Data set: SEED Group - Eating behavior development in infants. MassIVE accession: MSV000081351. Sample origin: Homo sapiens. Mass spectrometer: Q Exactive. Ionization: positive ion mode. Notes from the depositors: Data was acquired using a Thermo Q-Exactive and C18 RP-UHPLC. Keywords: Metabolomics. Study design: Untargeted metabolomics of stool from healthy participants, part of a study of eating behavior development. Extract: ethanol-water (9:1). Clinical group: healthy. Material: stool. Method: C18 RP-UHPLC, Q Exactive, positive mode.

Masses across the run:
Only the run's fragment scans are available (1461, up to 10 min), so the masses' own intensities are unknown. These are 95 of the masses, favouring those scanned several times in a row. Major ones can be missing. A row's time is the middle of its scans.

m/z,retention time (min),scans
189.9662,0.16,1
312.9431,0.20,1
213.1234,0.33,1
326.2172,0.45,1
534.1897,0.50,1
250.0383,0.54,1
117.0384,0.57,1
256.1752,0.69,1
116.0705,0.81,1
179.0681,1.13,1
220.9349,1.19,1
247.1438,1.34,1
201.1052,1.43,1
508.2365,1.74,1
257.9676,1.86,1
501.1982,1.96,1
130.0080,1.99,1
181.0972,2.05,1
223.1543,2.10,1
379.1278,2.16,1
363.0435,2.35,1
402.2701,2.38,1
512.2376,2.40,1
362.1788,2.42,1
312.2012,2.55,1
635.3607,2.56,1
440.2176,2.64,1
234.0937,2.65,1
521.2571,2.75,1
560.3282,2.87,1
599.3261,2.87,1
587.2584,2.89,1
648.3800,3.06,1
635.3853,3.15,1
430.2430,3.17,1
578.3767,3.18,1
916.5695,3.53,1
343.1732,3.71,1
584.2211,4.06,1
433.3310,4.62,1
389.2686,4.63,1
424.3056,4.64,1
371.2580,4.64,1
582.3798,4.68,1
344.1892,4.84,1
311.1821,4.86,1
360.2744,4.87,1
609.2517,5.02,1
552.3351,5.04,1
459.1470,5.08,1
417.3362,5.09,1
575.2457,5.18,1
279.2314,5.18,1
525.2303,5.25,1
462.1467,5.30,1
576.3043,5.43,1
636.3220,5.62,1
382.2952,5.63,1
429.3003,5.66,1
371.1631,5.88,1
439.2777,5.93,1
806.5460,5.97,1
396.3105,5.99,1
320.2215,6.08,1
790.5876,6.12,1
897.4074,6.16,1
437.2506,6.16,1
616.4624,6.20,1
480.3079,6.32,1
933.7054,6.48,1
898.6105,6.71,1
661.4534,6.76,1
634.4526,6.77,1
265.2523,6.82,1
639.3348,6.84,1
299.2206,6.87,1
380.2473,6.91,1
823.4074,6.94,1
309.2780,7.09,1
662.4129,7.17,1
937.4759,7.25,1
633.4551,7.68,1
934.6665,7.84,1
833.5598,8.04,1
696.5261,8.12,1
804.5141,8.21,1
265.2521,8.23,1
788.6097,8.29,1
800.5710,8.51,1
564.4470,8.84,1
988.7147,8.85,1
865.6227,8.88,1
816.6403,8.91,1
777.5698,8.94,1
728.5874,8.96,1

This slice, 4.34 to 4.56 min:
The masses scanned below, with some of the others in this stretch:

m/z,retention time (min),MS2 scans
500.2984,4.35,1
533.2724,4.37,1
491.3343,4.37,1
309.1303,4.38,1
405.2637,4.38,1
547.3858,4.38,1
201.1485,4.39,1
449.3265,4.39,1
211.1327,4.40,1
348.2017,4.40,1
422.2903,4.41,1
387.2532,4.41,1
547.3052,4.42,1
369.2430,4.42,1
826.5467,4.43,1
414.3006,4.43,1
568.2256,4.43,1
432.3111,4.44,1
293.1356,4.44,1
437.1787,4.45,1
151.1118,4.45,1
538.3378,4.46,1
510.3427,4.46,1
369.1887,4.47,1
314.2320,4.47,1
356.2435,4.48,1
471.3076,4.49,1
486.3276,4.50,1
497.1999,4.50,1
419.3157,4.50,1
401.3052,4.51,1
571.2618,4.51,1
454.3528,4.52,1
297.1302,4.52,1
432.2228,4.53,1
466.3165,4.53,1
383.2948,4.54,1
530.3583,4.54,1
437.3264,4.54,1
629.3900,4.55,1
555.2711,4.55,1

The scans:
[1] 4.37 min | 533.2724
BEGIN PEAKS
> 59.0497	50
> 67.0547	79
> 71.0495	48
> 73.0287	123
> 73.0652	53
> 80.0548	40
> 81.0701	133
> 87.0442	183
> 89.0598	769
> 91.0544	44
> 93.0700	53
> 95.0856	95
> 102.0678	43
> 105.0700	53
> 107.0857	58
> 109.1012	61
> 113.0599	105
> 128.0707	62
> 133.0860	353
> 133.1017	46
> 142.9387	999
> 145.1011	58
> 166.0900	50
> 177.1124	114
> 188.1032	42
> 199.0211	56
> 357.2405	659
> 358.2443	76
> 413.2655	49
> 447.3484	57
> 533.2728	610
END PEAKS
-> Ion C27H42NaO9+, likely [M+Na]+ of C27H42O9; structure open. (p = 0.92).
Peak formulas, by exact mass:
- 59.0497 C3H7O+
- 67.0547 C5H7+
- 71.0495 C4H7O+
- 73.0287 C3H5O2+
- 73.0652 C4H9O+
- 81.0701 C6H9+
- 87.0442 C4H7O2+
- 89.0598 C4H9O2+
- 91.0544 C7H7+
- 93.0700 C7H9+
- 95.0856 C7H11+
- 105.0700 C8H9+
- 107.0857 C8H11+
- 109.1012 C8H13+
- 113.0599 C6H9O2+
- 145.1011 C11H13+
- 177.1124 C8H17O4+
- 199.0211 C6H8NaO6+
- 357.2405 C21H34NaO3+
- 413.2655 C24H38NaO4+
- 533.2728 precursor

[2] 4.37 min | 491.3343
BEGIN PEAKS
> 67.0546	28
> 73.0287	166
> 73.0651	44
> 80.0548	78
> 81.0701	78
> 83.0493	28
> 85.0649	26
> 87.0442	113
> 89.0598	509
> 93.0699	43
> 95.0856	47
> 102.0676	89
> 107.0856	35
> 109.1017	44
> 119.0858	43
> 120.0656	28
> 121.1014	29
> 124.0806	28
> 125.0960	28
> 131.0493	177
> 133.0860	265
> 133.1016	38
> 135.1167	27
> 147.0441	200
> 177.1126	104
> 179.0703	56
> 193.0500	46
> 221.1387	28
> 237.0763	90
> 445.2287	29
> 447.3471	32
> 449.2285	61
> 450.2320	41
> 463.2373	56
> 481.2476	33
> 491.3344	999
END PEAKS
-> Ion C27H48NaO6+, likely [M+Na]+ of C27H48O6; structure open. (p = 0.86).
Peak formulas, by exact mass:
- 67.0546 C5H7+
- 73.0287 C3H5O2+
- 73.0651 C4H9O+
- 81.0701 C6H9+
- 83.0493 C5H7O+
- 85.0649 C5H9O+
- 87.0442 C4H7O2+
- 93.0699 C7H9+
- 95.0856 C7H11+
- 107.0856 C8H11+
- 109.1017 C8H13+
- 119.0858 C9H11+
- 125.0960 C8H13O+
- 131.0493 C9H7O+
- 135.1167 C10H15+
- 147.0441 C9H7O2+
- 179.0703 C10H11O3+
- 193.0500 C10H9O4+
- 491.3344 precursor

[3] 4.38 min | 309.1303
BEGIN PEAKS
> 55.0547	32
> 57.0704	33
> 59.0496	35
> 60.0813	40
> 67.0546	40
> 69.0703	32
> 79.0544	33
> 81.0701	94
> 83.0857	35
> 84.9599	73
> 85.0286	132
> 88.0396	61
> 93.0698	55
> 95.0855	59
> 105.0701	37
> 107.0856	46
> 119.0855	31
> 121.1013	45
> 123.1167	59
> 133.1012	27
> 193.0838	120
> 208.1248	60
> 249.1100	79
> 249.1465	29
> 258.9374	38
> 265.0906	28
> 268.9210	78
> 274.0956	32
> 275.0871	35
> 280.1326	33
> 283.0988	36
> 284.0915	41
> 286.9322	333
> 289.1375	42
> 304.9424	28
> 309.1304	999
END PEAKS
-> Tentative composition C14H22NaO6+. (p = 0.77).
Peak formulas, by exact mass:
- 55.0547 C4H7+
- 57.0704 C4H9+
- 59.0496 C3H7O+
- 67.0546 C5H7+
- 69.0703 C5H9+
- 79.0544 C6H7+
- 81.0701 C6H9+
- 83.0857 C6H11+
- 85.0286 C4H5O2+
- 93.0698 C7H9+
- 95.0855 C7H11+
- 105.0701 C8H9+
- 107.0856 C8H11+
- 119.0855 C9H11+
- 123.1167 C9H15+
- 193.0838 C9H14NaO3+
- 249.1100 C12H18NaO4+
- 309.1304 precursor

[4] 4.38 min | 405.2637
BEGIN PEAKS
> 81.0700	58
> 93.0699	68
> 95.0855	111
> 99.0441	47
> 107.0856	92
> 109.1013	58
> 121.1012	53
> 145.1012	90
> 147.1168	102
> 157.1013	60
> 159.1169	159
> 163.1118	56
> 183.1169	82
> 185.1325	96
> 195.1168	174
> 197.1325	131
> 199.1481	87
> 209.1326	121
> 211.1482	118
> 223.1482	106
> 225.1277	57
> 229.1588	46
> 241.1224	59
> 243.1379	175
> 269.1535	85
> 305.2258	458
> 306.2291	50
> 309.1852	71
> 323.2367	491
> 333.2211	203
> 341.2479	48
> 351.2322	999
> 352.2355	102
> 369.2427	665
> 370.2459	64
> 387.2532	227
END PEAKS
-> Putatively 3a-7,12-diketo-cholanic-acid (C24H36O5, [M+H]+): CC(CCC(=O)O)C1CCC2C3C(=O)CC4CC(O)CCC4(C)C3CC(=O)C12C. Class: Steroids and steroid derivatives.
Peak formulas, by exact mass:
- 93.0699 C7H9+
- 95.0855 C7H11+
- 107.0856 C8H11+
- 109.1013 C8H13+
- 145.1012 C11H13+
- 147.1168 C11H15+
- 157.1013 C12H13+
- 159.1169 C12H15+
- 163.1118 C11H15O+
- 183.1169 C14H15+
- 185.1325 C14H17+
- 195.1168 C15H15+
- 197.1325 C15H17+
- 199.1481 C15H19+
- 209.1326 C16H17+
- 211.1482 C16H19+
- 229.1588 C16H21O+
- 243.1379 C16H19O2+
- 305.2258 C23H29+
- 309.1852 C21H25O2+
- 323.2367 C23H31O+
- 333.2211 C24H29O+
- 341.2479 C23H33O2+
- 351.2322 C24H31O2+
- 369.2427 C24H33O3+
- 387.2532 C24H35O4+

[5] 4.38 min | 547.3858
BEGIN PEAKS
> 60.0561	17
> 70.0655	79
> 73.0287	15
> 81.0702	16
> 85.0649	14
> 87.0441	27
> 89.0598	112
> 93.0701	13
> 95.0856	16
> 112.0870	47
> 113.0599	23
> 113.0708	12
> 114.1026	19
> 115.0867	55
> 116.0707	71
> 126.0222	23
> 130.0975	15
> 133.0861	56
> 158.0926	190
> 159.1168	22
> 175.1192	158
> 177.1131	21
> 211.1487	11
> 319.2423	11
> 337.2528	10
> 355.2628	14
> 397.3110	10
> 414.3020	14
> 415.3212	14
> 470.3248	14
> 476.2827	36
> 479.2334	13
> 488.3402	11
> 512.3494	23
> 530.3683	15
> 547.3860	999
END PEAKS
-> Ion C30H51N4O5+, likely [M+H]+ of C30H50N4O5; structure open. (p = 0.82).
Peak formulas, by exact mass:
- 70.0655 C4H8N+
- 73.0287 C3H5O2+
- 81.0702 C6H9+
- 85.0649 C5H9O+
- 87.0441 C4H7O2+
- 93.0701 C7H9+
- 95.0856 C7H11+
- 112.0870 C5H10N3+
- 113.0599 C6H9O2+
- 113.0708 C5H9N2O+
- 114.1026 C5H12N3+
- 115.0867 C5H11N2O+
- 116.0707 C5H10NO2+
- 130.0975 C5H12N3O+
- 158.0926 C6H12N3O2+
- 159.1168 C12H15+
- 175.1192 C6H15N4O2+
- 211.1487 C16H19+
- 337.2528 C24H33O+
- 355.2628 C24H35O2+
- 397.3110 C27H41O2+
- 414.3020 C26H40NO3+
- 415.3212 C27H43O3+
- 512.3494 C30H46N3O4+
- 547.3860 precursor

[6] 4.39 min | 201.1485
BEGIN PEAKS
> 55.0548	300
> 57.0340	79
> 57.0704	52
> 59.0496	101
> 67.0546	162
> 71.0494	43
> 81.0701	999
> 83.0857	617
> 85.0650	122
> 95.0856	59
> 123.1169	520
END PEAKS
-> Ion C11H21O3+, likely [M+H]+ of C11H20O3; structure open. (p = 0.88).
Peak formulas, by exact mass:
- 55.0548 C4H7+
- 57.0340 C3H5O+
- 57.0704 C4H9+
- 59.0496 C3H7O+
- 67.0546 C5H7+
- 71.0494 C4H7O+
- 81.0701 C6H9+
- 83.0857 C6H11+
- 85.0650 C5H9O+
- 95.0856 C7H11+
- 123.1169 C9H15+

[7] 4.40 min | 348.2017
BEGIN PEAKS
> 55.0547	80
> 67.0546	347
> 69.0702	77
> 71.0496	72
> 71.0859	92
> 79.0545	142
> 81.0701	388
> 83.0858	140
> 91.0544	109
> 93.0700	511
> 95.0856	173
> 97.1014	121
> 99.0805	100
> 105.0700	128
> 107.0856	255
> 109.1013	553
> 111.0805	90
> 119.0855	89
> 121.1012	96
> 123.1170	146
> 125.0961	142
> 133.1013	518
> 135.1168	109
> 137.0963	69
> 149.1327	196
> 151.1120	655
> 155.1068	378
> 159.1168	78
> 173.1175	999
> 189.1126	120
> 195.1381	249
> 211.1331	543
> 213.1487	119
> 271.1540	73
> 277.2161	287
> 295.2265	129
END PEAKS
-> Ion C16H30NO7+, likely [M+NH4]+ of C16H26O7; structure open. (p = 0.90).
Peak formulas, by exact mass:
- 55.0547 C4H7+
- 67.0546 C5H7+
- 69.0702 C5H9+
- 71.0496 C4H7O+
- 71.0859 C5H11+
- 79.0545 C6H7+
- 81.0701 C6H9+
- 83.0858 C6H11+
- 91.0544 C7H7+
- 93.0700 C7H9+
- 95.0856 C7H11+
- 97.1014 C7H13+
- 99.0805 C6H11O+
- 105.0700 C8H9+
- 107.0856 C8H11+
- 109.1013 C8H13+
- 111.0805 C7H11O+
- 119.0855 C9H11+
- 123.1170 C9H15+
- 125.0961 C8H13O+
- 135.1168 C10H15+
- 137.0963 C9H13O+
- 149.1327 C11H17+
- 151.1120 C10H15O+
- 155.1068 C9H15O2+
- 159.1168 C12H15+
- 173.1175 C9H17O3+
- 189.1126 C9H17O4+
- 195.1381 C12H19O2+
- 211.1331 C12H19O3+
- 213.1487 C12H21O3+
- 271.1540 C14H23O5+

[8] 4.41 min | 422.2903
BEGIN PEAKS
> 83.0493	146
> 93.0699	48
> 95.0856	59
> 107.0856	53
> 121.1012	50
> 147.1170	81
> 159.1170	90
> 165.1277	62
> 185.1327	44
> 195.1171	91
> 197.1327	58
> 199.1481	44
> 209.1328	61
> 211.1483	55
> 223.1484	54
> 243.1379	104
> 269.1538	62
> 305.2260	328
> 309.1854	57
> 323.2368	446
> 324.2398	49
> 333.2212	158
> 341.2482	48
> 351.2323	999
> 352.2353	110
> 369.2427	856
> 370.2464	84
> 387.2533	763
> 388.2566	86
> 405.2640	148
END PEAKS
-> Elutes with scan 4, and together they fit one molecule, C24H36O5, as [M+H]+ there and [M+NH4]+ here. Tentatively 3a-7,12-diketo-cholanic-acid, CC(CCC(=O)O)C1CCC2C3C(=O)CC4CC(O)CCC4(C)C3CC(=O)C12C or a related isomer (C24H36O5, [M+NH4]+). (p = 0.64). Likely class: Steroids and steroid derivatives.
Peak formulas, by exact mass:
- 83.0493 C5H7O+
- 93.0699 C7H9+
- 95.0856 C7H11+
- 107.0856 C8H11+
- 147.1170 C11H15+
- 159.1170 C12H15+
- 165.1277 C11H17O+
- 185.1327 C14H17+
- 195.1171 C15H15+
- 197.1327 C15H17+
- 199.1481 C15H19+
- 209.1328 C16H17+
- 211.1483 C16H19+
- 223.1484 C17H19+
- 305.2260 C23H29+
- 309.1854 C21H25O2+
- 323.2368 C23H31O+
- 333.2212 C24H29O+
- 341.2482 C23H33O2+
- 351.2323 C24H31O2+
- 369.2427 C24H33O3+
- 387.2533 C24H35O4+
- 405.2640 C24H37O5+
Possible structures for C24H36O5 [M+NH4]+ (probability):
- 3a-7,12-diketo-cholanic-acid, CC(CCC(=O)O)C1CCC2C3C(=O)CC4CC(O)CCC4(C)C3CC(=O)C12C (34%)
- 3alpha-Hydroxy-1,7-dioxo-5beta-cholan-24-oic Acid, CC(CCC(=O)O)C1CCC2C3C(=O)CC4CC(O)CC(=O)C4(C)C3CCC12C (5%)
- CC(CCC(=O)O)C1CCC2C3CC(=O)C4CC(=O)CCC4(C)C3CC(O)C12C (3%)
- other (58%)

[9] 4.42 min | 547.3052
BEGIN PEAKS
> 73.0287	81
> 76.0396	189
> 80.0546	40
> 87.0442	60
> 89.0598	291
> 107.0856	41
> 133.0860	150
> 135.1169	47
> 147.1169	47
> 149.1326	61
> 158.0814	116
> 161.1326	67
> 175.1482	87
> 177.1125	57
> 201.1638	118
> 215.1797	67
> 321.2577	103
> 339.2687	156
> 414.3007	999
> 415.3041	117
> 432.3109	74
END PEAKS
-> Composition C26H47N2O8S+; not identified further. (p = 0.92). Likely class: Steroids and steroid derivatives.
Peak formulas, by exact mass:
- 73.0287 C3H5O2+
- 76.0396 C2H6NO2+
- 87.0442 C4H7O2+
- 89.0598 C4H9O2+
- 107.0856 C8H11+
- 135.1169 C10H15+
- 147.1169 C11H15+
- 149.1326 C11H17+
- 158.0814 C7H12NO3+
- 161.1326 C12H17+
- 175.1482 C13H19+
- 177.1125 C8H17O4+
- 201.1638 C15H21+
- 215.1797 C16H23+
- 339.2687 C24H35O+

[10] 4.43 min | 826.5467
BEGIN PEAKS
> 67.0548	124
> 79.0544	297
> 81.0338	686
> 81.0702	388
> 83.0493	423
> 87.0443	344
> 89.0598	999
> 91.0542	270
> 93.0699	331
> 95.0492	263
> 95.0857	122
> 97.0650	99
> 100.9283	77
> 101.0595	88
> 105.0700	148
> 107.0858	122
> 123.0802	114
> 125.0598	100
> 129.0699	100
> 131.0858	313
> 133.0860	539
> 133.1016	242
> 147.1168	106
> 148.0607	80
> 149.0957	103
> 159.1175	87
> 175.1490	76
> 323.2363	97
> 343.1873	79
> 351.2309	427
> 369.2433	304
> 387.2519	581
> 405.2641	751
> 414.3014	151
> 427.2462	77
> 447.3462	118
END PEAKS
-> Elutes with scan 4, and together they fit one molecule, C24H36O5, as [M+H]+ there and [2M+NH4]+ here. The ion is then C48H76NO10+.
Peak formulas, by exact mass:
- 67.0548 C5H7+
- 79.0544 C6H7+
- 81.0338 C5H5O+
- 81.0702 C6H9+
- 83.0493 C5H7O+
- 87.0443 C4H7O2+
- 91.0542 C7H7+
- 93.0699 C7H9+
- 95.0492 C6H7O+
- 95.0857 C7H11+
- 97.0650 C6H9O+
- 101.0595 C5H9O2+
- 105.0700 C8H9+
- 107.0858 C8H11+
- 123.0802 C8H11O+
- 125.0598 C7H9O2+
- 129.0699 C10H9+
- 131.0858 C10H11+
- 147.1168 C11H15+
- 149.0957 C10H13O+
- 159.1175 C12H15+
- 175.1490 C13H19+
- 323.2363 C23H31O+
- 351.2309 C24H31O2+
- 369.2433 C24H33O3+
- 387.2519 C24H35O4+
- 405.2641 C24H37O5+
- 414.3014 C26H40NO3+
- 427.2462 C26H35O5+
- 447.3462 C28H47O4+

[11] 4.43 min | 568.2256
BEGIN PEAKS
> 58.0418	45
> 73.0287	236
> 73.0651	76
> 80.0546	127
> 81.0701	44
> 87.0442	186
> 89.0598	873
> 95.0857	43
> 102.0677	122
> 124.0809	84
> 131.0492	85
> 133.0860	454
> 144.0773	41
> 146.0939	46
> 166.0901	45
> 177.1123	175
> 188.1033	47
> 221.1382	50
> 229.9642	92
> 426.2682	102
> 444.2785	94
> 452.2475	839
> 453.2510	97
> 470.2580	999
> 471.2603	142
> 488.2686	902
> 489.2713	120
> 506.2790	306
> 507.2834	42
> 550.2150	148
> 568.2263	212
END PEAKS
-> Neutral losses: H2O to 550.2150, SO3 to 488.2686. Small ions: 89.0598 C4H9O2+, 87.0442 C4H7O2+, 73.0651 C4H9O+, 73.0287 C3H5O2+. Tentative formulas, best first: C24H44NO8P2S+, score 0.17. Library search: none.

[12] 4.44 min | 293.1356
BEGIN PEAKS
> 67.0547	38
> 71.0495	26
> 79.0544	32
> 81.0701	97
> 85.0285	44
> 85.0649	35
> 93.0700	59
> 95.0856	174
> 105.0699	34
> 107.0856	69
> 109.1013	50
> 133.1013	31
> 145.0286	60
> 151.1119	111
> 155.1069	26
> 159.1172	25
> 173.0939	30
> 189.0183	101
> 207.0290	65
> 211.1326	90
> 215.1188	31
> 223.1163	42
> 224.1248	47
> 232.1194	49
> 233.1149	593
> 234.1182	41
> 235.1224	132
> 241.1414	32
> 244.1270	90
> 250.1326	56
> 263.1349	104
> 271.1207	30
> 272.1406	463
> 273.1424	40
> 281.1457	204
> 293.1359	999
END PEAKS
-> Tentative composition C14H22NaO5+. (p = 0.83).
Peak formulas, by exact mass:
- 67.0547 C5H7+
- 71.0495 C4H7O+
- 79.0544 C6H7+
- 81.0701 C6H9+
- 85.0285 C4H5O2+
- 85.0649 C5H9O+
- 93.0700 C7H9+
- 95.0856 C7H11+
- 105.0699 C8H9+
- 107.0856 C8H11+
- 109.1013 C8H13+
- 145.0286 C9H5O2+
- 151.1119 C10H15O+
- 155.1069 C9H15O2+
- 159.1172 C12H15+
- 173.0939 C10H14NaO+
- 211.1326 C12H19O3+
- 233.1149 C12H18NaO3+
- 293.1359 precursor
Possible structures for C14H22O5 [M+Na]+ (probability):
- CC(=O)OCC1C2(C)CCC(O2)C1(C)COC(C)=O (14%)
- CC(=O)OC1OC2(C)CCC3C(C)CCCC13OO2 (8%)
- CC(=O)OC1OC2(C)CCC3(C)CCCCC13OO2 (6%)
- other (72%)

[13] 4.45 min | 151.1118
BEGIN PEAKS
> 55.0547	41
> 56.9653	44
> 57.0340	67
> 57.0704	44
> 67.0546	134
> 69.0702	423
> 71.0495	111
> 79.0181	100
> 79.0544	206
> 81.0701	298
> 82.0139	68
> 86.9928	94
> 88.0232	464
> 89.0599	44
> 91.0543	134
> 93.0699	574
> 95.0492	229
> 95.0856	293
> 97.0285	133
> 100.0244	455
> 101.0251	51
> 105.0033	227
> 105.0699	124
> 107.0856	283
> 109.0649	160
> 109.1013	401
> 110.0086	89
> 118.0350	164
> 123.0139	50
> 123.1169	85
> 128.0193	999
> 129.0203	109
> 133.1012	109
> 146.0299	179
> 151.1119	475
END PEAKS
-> Composition C10H15O+; not identified further. (p = 1.00).
Peak formulas, by exact mass:
- 55.0547 C4H7+
- 57.0340 C3H5O+
- 57.0704 C4H9+
- 67.0546 C5H7+
- 69.0702 C5H9+
- 71.0495 C4H7O+
- 79.0181 C5H3O+
- 79.0544 C6H7+
- 81.0701 C6H9+
- 91.0543 C7H7+
- 93.0699 C7H9+
- 95.0492 C6H7O+
- 95.0856 C7H11+
- 105.0699 C8H9+
- 107.0856 C8H11+
- 109.0649 C7H9O+
- 109.1013 C8H13+
- 123.1169 C9H15+
- 151.1119 precursor

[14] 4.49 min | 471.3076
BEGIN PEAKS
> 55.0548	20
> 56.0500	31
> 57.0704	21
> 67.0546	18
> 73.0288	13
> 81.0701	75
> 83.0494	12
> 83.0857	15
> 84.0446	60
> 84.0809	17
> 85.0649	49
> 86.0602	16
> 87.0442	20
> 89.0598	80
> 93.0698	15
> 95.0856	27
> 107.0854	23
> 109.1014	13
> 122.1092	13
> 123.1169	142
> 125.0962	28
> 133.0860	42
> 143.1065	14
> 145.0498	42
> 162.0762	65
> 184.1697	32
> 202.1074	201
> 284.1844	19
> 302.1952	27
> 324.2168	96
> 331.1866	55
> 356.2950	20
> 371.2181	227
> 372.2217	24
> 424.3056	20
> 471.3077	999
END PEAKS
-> Tentative composition C24H43N2O7+. (p = 0.78).
Peak formulas, by exact mass:
- 55.0548 C4H7+
- 56.0500 C3H6N+
- 57.0704 C4H9+
- 67.0546 C5H7+
- 73.0288 C3H5O2+
- 81.0701 C6H9+
- 83.0494 C5H7O+
- 83.0857 C6H11+
- 84.0446 C4H6NO+
- 84.0809 C5H10N+
- 85.0649 C5H9O+
- 86.0602 C4H8NO+
- 87.0442 C4H7O2+
- 93.0698 C7H9+
- 95.0856 C7H11+
- 107.0854 C8H11+
- 109.1014 C8H13+
- 123.1169 C9H15+
- 125.0962 C8H13O+
- 143.1065 C8H15O2+
- 145.0498 C6H9O4+
- 162.0762 C6H12NO4+
- 184.1697 C11H22NO+
- 202.1074 C9H16NO4+
- 284.1844 C15H26NO4+
- 302.1952 C15H28NO5+
- 324.2168 C18H30NO4+
- 331.1866 C15H27N2O6+
- 371.2181 C18H31N2O6+
- 471.3077 precursor

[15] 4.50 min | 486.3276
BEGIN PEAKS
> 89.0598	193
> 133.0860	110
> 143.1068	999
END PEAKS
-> Tentatively CCCCCC(=O)OCCOCCOCCOCCOCCOCCOCCOCCO (C22H44O10, [M+NH4]+). (p = 0.52).
Peak formulas, by exact mass:
- 89.0598 C4H9O2+
- 143.1068 C8H15O2+
Possible structures for C22H44O10 [M+NH4]+ (probability):
- CCCCCC(=O)OCCOCCOCCOCCOCCOCCOCCOCCO (52%)
- other (48%)

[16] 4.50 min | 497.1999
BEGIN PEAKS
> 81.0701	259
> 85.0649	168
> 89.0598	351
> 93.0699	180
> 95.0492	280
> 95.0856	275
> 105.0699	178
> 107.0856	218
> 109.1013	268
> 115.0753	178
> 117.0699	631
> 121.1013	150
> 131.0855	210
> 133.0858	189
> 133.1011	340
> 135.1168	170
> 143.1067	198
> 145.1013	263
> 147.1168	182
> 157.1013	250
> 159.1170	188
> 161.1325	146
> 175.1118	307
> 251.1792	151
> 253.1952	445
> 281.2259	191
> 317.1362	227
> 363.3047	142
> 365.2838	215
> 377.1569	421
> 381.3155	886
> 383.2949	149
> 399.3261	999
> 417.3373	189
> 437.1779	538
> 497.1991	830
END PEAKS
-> Tentative composition C22H34NaO11+. This scan alone may not settle the call. (p = 0.73).
Peak formulas, by exact mass:
- 81.0701 C6H9+
- 85.0649 C5H9O+
- 89.0598 C4H9O2+
- 93.0699 C7H9+
- 95.0492 C6H7O+
- 95.0856 C7H11+
- 105.0699 C8H9+
- 107.0856 C8H11+
- 109.1013 C8H13+
- 115.0753 C6H11O2+
- 117.0699 C9H9+
- 131.0855 C10H11+
- 135.1168 C10H15+
- 143.1067 C8H15O2+
- 145.1013 C11H13+
- 147.1168 C11H15+
- 157.1013 C12H13+
- 159.1170 C12H15+
- 161.1325 C12H17+
- 175.1118 C12H15O+
- 251.1792 C19H23+
- 253.1952 C19H25+
- 317.1362 C16H22NaO5+
- 377.1569 C18H26NaO7+
- 437.1779 C20H30NaO9+
- 497.1991 precursor

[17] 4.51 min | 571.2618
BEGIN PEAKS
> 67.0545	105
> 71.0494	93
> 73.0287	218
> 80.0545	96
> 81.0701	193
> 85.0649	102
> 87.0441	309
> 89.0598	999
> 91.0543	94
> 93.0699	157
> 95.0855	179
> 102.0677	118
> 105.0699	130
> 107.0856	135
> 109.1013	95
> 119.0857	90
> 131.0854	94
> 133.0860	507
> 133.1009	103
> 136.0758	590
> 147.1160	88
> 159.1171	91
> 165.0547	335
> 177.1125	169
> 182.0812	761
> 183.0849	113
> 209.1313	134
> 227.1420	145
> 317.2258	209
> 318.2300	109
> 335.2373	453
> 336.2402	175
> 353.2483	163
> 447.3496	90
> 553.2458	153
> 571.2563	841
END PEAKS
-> Small ions: 159.1171 C12H15+, 136.0758 C8H10NO+, 131.0854 C10H11+, 119.0857 C9H11+, 109.1013 C8H13+, 107.0856 C8H11+, 105.0699 C8H9+, 95.0855 C7H11+, 93.0699 C7H9+, 91.0543 C7H7+, 89.0598 C4H9O2+, 87.0441 C4H7O2+, 85.0649 C5H9O+, 81.0701 C6H9+, 73.0287 C3H5O2+, 71.0494 C4H7O+, 67.0545 C5H7+. No formula scored well. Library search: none.

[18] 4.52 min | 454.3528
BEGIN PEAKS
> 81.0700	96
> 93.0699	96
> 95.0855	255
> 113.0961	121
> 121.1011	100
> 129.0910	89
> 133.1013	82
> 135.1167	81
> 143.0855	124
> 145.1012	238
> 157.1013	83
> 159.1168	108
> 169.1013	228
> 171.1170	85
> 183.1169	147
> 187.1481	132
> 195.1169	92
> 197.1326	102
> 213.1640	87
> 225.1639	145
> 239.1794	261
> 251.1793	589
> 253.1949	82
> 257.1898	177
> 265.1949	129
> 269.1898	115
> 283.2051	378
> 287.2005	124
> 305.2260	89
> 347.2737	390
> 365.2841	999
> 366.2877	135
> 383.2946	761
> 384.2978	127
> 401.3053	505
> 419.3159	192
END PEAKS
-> Ion C26H48NO5+, likely [M+NH4]+ of C26H44O5; structure open. (p = 0.90). Likely class: Steroids and steroid derivatives.
Peak formulas, by exact mass:
- 81.0700 C6H9+
- 93.0699 C7H9+
- 95.0855 C7H11+
- 113.0961 C7H13O+
- 129.0910 C7H13O2+
- 135.1167 C10H15+
- 143.0855 C11H11+
- 145.1012 C11H13+
- 157.1013 C12H13+
- 159.1168 C12H15+
- 169.1013 C13H13+
- 171.1170 C13H15+
- 183.1169 C14H15+
- 187.1481 C14H19+
- 195.1169 C15H15+
- 197.1326 C15H17+
- 213.1640 C16H21+
- 225.1639 C17H21+
- 239.1794 C18H23+
- 365.2841 C26H37O+
- 383.2946 C26H39O2+
- 401.3053 C26H41O3+
- 419.3159 C26H43O4+

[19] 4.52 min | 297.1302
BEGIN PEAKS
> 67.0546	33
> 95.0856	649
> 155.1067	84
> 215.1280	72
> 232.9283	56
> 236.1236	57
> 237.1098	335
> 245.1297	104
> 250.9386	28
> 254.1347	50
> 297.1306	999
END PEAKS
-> Ion C13H22NaO6+, likely [M+Na]+ of C13H22O6; structure open. (p = 0.85).
Peak formulas, by exact mass:
- 67.0546 C5H7+
- 95.0856 C7H11+
- 155.1067 C9H15O2+
- 215.1280 C11H19O4+
- 237.1098 C11H18NaO4+
- 297.1306 precursor
Possible structures for C13H22O6 [M+Na]+ (probability):
- (3,5-diacetyloxy-2,4-dimethylpentyl) acetate, CC(=O)OCC(C)C(OC(C)=O)C(C)COC(C)=O (5%)
- 2,2-bis(acetyloxymethyl)pentyl acetate, CCCC(COC(C)=O)(COC(C)=O)COC(C)=O (5%)
- 4,7-diacetyloxyheptyl acetate, CC(=O)OCCCC(CCCOC(C)=O)OC(C)=O (4%)
- other (86%)

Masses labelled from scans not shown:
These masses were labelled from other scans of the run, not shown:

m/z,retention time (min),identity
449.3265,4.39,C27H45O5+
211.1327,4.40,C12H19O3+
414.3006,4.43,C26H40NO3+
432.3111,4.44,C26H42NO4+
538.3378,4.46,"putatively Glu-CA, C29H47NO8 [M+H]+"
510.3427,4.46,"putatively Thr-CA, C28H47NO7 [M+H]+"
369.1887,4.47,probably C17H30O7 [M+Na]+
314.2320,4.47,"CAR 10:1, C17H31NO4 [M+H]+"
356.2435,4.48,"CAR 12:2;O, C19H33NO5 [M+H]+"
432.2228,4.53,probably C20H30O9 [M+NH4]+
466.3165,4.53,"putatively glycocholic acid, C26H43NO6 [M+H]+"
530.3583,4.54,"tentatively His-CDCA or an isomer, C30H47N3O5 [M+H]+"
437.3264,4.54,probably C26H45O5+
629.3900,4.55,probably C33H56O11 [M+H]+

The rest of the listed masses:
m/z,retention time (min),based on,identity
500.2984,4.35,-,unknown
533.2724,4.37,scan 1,probably C27H42O9 [M+Na]+
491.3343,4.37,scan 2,probably C27H48O6 [M+Na]+
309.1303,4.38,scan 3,tentatively C14H22NaO6+
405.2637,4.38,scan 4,"putatively 3a-7,12-diketo-cholanic-acid, C24H36O5 [M+H]+"
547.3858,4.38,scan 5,probably C30H50N4O5 [M+H]+
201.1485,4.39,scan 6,probably C11H20O3 [M+H]+
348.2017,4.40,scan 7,probably C16H26O7 [M+NH4]+
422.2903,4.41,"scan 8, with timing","probably [M+NH4]+ of the molecule that gives 405.2637 (putatively 3a-7,12-diketo-cholanic-acid)"
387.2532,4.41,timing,"probably [M+H-H2O]+ of the molecule that gives 405.2637 (putatively 3a-7,12-diketo-cholanic-acid)"
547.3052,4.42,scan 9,C26H47N2O8S+
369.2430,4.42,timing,"probably [M+H-2H2O]+ of the molecule that gives 405.2637 (putatively 3a-7,12-diketo-cholanic-acid)"
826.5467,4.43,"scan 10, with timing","probably [2M+NH4]+ of the molecule that gives 405.2637 (putatively 3a-7,12-diketo-cholanic-acid)"
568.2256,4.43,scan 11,unknown
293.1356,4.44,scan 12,tentatively C14H22NaO5+
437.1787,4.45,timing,probably [M+Na]+ of the molecule that gives 432.2228 (C20H30O9)
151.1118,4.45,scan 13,C10H15O+
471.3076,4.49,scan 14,tentatively C24H43N2O7+
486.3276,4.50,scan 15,"tentatively CCCCCC(=O)OCCOCCOCCOCCOCCOCCOCCOCCO, C22H44O10 [M+NH4]+, usually a lab contaminant"
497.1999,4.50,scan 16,tentatively C22H34NaO11+
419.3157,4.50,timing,probably [M+H-H2O]+ of the molecule that gives 454.3528 (C26H44O5)
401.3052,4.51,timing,probably [M+H-2H2O]+ of the molecule that gives 454.3528 (C26H44O5)
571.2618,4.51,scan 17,unknown
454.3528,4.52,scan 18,probably C26H44O5 [M+NH4]+
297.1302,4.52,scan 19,probably C13H22O6 [M+Na]+
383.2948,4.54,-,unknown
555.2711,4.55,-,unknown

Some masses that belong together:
- At 4.38 min, 5 masses probably come from one molecule, putatively 3a-7,12-diketo-cholanic-acid (C24H36O5): 405.2637 [M+H]+, 422.2903 [M+NH4]+, 387.2532 [M+H-H2O]+, 369.2430 [M+H-2H2O]+ and 826.5467 [2M+NH4]+.
- At 4.52 min, 3 masses probably come from one molecule, C26H44O5: 454.3528 [M+NH4]+, 419.3157 [M+H-H2O]+ and 401.3052 [M+H-2H2O]+.
- At 4.53 min, 2 masses probably come from one molecule, C20H30O9: 432.2228 [M+NH4]+ and 437.1787 [M+Na]+.